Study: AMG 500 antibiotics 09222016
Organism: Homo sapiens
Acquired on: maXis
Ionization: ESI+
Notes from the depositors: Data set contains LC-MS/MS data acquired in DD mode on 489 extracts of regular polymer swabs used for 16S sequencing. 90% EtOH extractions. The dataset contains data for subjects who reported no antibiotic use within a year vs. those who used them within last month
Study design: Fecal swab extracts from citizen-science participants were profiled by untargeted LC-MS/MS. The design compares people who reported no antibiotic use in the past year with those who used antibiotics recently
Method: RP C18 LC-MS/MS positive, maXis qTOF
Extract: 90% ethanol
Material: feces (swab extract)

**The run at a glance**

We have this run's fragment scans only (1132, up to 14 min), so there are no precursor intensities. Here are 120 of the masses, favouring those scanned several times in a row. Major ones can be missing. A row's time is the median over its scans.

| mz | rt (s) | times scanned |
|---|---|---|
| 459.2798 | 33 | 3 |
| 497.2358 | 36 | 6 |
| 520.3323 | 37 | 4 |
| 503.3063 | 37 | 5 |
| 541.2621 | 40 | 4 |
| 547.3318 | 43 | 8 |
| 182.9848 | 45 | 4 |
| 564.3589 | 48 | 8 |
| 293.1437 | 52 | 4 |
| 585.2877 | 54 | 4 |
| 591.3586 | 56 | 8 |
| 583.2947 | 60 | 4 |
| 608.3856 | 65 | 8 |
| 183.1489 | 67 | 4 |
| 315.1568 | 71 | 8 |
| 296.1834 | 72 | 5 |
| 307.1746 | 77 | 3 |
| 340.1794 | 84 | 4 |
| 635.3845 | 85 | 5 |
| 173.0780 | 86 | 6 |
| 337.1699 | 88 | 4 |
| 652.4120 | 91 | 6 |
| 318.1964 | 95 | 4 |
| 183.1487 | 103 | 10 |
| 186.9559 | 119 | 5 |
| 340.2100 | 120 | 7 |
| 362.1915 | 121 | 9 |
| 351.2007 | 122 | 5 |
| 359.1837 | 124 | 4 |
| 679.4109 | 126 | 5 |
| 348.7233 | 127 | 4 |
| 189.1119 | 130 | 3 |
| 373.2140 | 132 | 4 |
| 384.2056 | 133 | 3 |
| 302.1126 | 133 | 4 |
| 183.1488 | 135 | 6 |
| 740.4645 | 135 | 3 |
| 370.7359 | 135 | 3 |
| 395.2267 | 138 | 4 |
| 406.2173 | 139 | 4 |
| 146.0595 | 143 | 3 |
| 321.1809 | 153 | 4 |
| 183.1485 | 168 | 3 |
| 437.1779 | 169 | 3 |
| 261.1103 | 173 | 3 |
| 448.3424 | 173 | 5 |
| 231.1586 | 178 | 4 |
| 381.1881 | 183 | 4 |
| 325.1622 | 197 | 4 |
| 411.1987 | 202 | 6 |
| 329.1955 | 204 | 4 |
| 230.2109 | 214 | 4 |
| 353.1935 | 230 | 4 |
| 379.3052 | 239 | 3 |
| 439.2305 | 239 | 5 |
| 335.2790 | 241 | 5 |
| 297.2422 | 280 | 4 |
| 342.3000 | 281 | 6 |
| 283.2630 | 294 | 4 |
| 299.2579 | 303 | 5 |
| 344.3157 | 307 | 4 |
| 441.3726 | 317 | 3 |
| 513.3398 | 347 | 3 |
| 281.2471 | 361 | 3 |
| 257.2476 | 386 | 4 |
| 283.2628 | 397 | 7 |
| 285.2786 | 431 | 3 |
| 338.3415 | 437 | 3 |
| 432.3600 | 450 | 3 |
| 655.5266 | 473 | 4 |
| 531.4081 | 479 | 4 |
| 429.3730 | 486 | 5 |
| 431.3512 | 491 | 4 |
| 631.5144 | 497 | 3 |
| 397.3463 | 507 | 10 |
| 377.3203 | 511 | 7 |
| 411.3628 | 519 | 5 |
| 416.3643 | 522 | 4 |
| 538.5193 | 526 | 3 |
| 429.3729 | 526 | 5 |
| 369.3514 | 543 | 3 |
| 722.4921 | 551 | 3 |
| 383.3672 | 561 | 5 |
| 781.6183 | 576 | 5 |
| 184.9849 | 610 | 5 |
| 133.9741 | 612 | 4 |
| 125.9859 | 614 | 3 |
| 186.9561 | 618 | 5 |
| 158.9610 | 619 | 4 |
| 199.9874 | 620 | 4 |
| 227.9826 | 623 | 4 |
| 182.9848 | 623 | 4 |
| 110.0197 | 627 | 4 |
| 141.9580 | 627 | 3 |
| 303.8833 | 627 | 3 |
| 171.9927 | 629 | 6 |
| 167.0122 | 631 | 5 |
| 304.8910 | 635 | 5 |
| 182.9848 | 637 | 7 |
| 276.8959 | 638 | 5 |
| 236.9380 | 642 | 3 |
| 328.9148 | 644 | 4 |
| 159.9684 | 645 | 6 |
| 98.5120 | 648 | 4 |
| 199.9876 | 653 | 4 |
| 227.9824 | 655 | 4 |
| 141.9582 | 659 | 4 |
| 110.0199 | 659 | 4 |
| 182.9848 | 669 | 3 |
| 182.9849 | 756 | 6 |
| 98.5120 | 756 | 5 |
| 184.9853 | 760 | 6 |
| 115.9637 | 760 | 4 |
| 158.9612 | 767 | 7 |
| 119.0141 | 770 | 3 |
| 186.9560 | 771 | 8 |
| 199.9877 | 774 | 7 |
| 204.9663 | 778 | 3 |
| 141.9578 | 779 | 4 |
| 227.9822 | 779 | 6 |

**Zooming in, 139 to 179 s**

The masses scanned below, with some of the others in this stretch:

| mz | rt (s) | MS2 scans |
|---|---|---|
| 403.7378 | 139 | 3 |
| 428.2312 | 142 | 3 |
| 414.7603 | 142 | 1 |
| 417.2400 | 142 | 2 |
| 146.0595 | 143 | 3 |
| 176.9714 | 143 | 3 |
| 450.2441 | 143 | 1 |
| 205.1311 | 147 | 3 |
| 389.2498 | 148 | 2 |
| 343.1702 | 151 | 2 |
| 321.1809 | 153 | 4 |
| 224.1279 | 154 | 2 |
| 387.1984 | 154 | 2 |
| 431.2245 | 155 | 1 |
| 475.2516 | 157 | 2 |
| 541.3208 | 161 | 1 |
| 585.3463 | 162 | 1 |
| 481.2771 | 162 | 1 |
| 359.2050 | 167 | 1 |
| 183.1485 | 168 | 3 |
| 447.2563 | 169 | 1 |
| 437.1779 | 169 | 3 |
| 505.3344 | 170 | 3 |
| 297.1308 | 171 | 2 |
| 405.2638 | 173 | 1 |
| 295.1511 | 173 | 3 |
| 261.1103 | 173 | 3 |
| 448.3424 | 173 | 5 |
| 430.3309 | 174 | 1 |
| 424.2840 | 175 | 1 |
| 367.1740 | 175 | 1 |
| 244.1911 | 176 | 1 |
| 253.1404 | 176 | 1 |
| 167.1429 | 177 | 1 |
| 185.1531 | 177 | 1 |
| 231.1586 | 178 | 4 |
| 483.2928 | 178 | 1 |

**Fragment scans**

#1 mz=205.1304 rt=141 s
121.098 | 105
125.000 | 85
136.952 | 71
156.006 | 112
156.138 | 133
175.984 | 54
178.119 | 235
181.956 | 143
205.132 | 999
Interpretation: Precursor loses HCN to 178.119. Small ions: 156.138 C9H18NO+. No confident formula. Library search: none.

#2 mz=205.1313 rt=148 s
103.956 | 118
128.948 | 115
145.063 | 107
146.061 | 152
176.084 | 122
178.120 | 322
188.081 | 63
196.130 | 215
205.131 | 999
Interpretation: The ion is C10H18N2NaO+. This ion alone may not settle the call.

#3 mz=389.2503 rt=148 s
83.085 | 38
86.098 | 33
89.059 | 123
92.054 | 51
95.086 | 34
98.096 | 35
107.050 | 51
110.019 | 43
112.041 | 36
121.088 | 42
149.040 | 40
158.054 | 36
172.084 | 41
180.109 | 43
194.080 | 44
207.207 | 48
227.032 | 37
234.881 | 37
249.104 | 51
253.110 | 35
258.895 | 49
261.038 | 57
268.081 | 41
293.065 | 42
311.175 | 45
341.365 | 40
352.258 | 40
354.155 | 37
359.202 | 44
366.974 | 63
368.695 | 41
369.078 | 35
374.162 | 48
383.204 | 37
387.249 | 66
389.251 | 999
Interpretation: Small ions: 98.096 C6H12N+, 89.059 C4H9O2+, 83.085 C6H11+. No confident formula. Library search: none.

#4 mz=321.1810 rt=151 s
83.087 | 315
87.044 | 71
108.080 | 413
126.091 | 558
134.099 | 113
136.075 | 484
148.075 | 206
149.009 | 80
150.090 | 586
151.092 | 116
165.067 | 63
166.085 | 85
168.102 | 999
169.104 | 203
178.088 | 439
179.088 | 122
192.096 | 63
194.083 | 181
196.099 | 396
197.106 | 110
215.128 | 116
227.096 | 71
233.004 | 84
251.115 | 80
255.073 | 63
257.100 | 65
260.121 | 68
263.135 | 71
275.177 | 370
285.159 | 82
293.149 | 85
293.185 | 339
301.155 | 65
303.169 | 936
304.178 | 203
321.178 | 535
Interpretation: C17H25N2O4+; most likely C17H24N2O4 as [M+H]+. No structure assigned. Estimated probability 0.88.
Peak formulas, by exact mass: 87.044 C4H7O2+; 108.080 C7H10N+; 126.091 C7H12NO+ (C10H13NO3 lost); 136.075 C8H10NO+ (C9H15NO3 lost); 148.075 C9H10NO+ (C8H15NO3 lost); 150.090 C9H12NO+ (C8H13NO3 lost); 166.085 C9H12NO2+ (C8H13NO2 lost); 168.102 C9H14NO2+ (C8H11NO2 lost); 285.159 C17H21N2O2+ (2 H2O lost); 293.149 C15H21N2O4+ (C2H4 lost); 293.185 C16H25N2O3+ (CO lost); 303.169 C17H23N2O3+ (H2O lost); 304.178 C17H24N2O3+•; 321.178 C17H25N2O4+ (precursor)

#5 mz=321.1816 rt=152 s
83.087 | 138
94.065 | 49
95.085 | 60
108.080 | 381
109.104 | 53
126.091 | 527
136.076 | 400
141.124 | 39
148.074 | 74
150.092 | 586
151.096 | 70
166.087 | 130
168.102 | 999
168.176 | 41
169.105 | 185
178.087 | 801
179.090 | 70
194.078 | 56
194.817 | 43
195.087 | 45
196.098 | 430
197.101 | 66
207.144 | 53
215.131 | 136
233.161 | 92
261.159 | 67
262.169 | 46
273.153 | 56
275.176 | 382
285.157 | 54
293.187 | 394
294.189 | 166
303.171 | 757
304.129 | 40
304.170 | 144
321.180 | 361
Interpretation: C17H25N2O4+; most likely C17H24N2O4 as [M+H]+. No structure assigned. This scan alone may not settle the call. Estimated probability 0.88.
Peak formulas, by exact mass: 94.065 C6H8N+; 95.085 C7H11+; 108.080 C7H10N+; 126.091 C7H12NO+ (C10H13NO3 lost); 148.074 C9H10NO+ (C8H15NO3 lost); 150.092 C9H12NO+ (C8H13NO3 lost); 168.102 C9H14NO2+ (C8H11NO2 lost); 178.087 C10H12NO2+ (C7H13NO2 lost); 215.131 C14H17NO+•; 261.159 C15H21N2O2+ (C2H4O2 lost); 321.180 C17H25N2O4+ (precursor)

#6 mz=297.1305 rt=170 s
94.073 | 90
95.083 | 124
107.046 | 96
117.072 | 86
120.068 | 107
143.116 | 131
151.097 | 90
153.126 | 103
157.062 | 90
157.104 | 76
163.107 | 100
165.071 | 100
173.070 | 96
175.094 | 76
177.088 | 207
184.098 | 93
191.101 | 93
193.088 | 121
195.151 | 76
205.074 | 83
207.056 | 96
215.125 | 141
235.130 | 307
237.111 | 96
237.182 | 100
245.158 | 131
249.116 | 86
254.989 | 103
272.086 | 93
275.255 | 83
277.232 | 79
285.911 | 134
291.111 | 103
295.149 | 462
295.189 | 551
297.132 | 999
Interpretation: Tentative composition C13H22NaO6+. This scan alone may not settle the call.

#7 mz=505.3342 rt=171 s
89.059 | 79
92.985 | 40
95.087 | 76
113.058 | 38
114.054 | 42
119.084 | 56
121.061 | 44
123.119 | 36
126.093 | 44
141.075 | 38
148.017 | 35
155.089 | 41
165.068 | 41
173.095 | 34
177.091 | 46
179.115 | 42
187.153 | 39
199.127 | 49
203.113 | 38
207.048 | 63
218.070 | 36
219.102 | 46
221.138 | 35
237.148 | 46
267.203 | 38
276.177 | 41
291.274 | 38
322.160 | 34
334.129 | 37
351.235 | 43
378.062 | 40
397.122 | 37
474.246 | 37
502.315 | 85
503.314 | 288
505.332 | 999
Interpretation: The ion is C24H50NaO9+. This ion alone may not settle the call.

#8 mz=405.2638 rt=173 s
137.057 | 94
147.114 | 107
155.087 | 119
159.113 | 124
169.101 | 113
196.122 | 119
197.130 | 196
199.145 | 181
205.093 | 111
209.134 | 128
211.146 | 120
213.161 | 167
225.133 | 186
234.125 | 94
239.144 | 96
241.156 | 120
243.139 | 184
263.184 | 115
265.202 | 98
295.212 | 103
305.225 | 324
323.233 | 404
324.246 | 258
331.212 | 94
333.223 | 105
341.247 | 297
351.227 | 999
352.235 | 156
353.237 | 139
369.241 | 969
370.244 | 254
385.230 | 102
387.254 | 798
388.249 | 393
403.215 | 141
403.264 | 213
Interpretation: The ion is C24H37O5+. This scan alone may not settle the call.

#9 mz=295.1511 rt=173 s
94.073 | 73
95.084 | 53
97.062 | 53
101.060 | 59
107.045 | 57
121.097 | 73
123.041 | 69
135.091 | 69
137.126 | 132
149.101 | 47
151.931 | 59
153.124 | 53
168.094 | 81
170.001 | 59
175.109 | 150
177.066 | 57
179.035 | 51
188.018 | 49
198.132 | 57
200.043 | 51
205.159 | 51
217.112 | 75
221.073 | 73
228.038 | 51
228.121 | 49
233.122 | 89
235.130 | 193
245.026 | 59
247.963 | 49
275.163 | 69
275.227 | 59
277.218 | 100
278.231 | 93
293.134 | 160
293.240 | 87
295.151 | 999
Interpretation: Tentative composition C14H24NaO5+.

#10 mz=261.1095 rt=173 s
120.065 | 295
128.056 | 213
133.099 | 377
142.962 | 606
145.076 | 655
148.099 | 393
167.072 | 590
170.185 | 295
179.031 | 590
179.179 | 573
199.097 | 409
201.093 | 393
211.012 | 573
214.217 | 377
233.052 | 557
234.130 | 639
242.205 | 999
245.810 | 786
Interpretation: Tentative composition C13H18NaO4+. This scan alone may not settle the call.

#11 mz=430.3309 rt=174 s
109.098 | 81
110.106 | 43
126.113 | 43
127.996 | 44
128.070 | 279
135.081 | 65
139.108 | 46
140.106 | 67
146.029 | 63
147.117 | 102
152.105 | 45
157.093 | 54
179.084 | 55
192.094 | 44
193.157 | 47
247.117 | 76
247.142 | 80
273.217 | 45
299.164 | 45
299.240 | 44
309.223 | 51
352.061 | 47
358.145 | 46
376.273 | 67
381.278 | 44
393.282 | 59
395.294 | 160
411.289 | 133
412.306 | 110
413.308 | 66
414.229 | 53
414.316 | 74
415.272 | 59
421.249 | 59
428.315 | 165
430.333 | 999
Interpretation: Precursor loses H2O + NH3 to 395.294. Candidate ion formulas, none certain: C27H44NO3+ 0.69. If right, neutral C27H43NO3, [M+H]+. Under C27H44NO3+: fragment formulas: 395.294 C27H39O2+, 381.278 C26H37O2+, 193.157 C13H21O+, 179.084 C14H11+, 147.117 C11H15+, 140.106 C8H14NO+, 128.070 C6H10NO2+. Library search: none.

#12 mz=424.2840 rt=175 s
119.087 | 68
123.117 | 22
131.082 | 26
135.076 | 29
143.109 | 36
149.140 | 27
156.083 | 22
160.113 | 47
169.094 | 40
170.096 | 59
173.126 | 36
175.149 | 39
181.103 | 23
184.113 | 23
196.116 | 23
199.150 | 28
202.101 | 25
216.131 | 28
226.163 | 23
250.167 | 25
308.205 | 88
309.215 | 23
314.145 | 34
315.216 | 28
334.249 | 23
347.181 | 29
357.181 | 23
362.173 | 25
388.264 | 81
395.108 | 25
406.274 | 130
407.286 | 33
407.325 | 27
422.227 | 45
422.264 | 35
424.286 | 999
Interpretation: Tentative composition C27H38NO3+.

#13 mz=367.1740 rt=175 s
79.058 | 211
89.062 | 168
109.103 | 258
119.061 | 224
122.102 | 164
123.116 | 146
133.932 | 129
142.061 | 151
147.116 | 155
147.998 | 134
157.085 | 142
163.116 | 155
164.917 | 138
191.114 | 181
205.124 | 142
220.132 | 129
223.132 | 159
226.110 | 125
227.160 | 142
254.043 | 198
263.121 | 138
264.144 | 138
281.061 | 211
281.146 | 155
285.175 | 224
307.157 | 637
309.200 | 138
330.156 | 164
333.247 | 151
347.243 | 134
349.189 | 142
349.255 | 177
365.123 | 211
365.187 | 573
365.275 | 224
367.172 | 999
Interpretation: Tentative composition C17H28NaO7+. This scan alone may not settle the call. Much of the strong signal is not assigned to this ion.

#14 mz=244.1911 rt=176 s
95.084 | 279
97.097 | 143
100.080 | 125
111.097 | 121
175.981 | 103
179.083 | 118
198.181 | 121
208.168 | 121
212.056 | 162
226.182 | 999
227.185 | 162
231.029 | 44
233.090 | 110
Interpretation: C13H26NO3+; most likely C13H25NO3 as [M+H]+. No structure assigned. Much of the strong signal is not assigned to this ion.

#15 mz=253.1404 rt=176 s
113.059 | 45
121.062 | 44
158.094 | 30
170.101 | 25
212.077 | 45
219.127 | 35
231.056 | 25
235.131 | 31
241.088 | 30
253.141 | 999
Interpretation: Tentative composition C12H22NaO4+.

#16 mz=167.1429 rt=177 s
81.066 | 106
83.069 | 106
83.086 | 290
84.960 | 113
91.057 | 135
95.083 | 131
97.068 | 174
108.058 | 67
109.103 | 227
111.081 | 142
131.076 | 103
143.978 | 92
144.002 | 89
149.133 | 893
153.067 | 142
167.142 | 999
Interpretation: The ion is C11H19O+.

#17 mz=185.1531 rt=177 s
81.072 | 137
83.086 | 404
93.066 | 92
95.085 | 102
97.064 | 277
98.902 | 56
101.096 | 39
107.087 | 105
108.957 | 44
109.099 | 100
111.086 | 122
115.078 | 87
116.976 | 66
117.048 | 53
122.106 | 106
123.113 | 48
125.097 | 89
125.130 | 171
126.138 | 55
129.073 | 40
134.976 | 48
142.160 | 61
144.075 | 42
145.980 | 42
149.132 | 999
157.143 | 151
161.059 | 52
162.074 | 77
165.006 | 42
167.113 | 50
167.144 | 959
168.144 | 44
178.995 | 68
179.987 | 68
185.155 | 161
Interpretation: [M+H]+ of C11H20O2; a weak lead is delta-Undecalactone, CCCCCCC1CCCC(=O)O1 or something close to it. This scan alone may not settle the call. Estimated probability 0.69.
Candidates, with the chance of each: delta-Undecalactone, CCCCCCC1CCCC(=O)O1 as [M+H]+, p=0.22; 3S-hydroxy-undecanoic acid, CCCCCCCCC(O)CC(=O)O as [M+H-H2O]+, p=0.05; gamma-Undecalactone, CCCCCCCC1CCC(=O)O1 as [M+H]+, p=0.05; CCCCCCC1(C)CCC(=O)O1 as [M+H]+, p=0.03; not listed, p=0.65
Peak formulas, by exact mass: 83.086 C6H11+ (C5H10O2 lost); 95.085 C7H11+ (C4H10O2 lost); 97.064 C6H9O+ (C5H12O lost); 149.132 C11H17+ (2 H2O lost); 185.155 C11H21O2+ (precursor)

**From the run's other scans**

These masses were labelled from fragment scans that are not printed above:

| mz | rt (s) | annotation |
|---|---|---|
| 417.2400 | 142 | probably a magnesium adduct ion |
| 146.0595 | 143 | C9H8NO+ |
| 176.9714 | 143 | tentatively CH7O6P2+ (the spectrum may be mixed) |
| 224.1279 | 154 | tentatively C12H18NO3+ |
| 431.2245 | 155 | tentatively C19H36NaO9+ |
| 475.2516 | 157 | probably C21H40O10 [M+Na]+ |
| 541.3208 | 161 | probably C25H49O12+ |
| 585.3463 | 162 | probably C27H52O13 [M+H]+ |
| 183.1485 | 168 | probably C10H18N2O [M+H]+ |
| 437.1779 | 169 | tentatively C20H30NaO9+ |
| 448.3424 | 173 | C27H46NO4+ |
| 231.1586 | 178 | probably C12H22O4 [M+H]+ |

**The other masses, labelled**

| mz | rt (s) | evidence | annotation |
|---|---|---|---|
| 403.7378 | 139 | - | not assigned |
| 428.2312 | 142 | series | likely an ethoxylated polymer, one of a series 44.026 Da apart in neutral mass |
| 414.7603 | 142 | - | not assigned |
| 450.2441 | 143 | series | likely an ethoxylated polymer, one of a series 44.026 Da apart in neutral mass |
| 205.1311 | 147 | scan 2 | probably C10H18N2NaO+ |
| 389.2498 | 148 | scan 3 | not assigned |
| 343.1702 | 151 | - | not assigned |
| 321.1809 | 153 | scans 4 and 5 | probably C17H24N2O4 [M+H]+ |
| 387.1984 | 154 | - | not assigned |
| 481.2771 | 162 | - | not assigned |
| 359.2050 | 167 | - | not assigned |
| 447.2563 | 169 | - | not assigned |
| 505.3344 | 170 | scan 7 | probably C24H50NaO9+ |
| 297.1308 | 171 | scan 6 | tentatively C13H22NaO6+ |
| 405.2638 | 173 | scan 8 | probably C24H37O5+ |
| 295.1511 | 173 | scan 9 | tentatively C14H24NaO5+ |
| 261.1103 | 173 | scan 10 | tentatively C13H18NaO4+ |
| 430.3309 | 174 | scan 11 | not assigned |
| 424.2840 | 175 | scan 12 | tentatively C27H38NO3+ |
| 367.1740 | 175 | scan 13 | tentatively C17H28NaO7+ (the spectrum may be mixed) |
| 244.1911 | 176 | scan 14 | probably C13H25NO3 [M+H]+ (the spectrum may be mixed) |
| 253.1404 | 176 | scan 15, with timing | probably [M+Na]+ of the molecule that gives 231.1586 (C12H22O4) |
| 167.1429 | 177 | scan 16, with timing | probably [M+H-H2O]+ of the molecule that gives 185.1531 (tentatively delta-Undecalactone or an isomer) |
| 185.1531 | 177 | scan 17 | tentatively delta-Undecalactone or an isomer, C11H20O2 [M+H]+ |
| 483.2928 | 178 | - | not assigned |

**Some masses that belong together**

- At 177 s, 2 masses probably come from one molecule, tentatively delta-Undecalactone or an isomer (C11H20O2): 185.1531 [M+H]+ and 167.1429 [M+H-H2O]+.
- At 178 s, 2 masses probably come from one molecule, C12H22O4: 231.1586 [M+H]+ and 253.1404 [M+Na]+.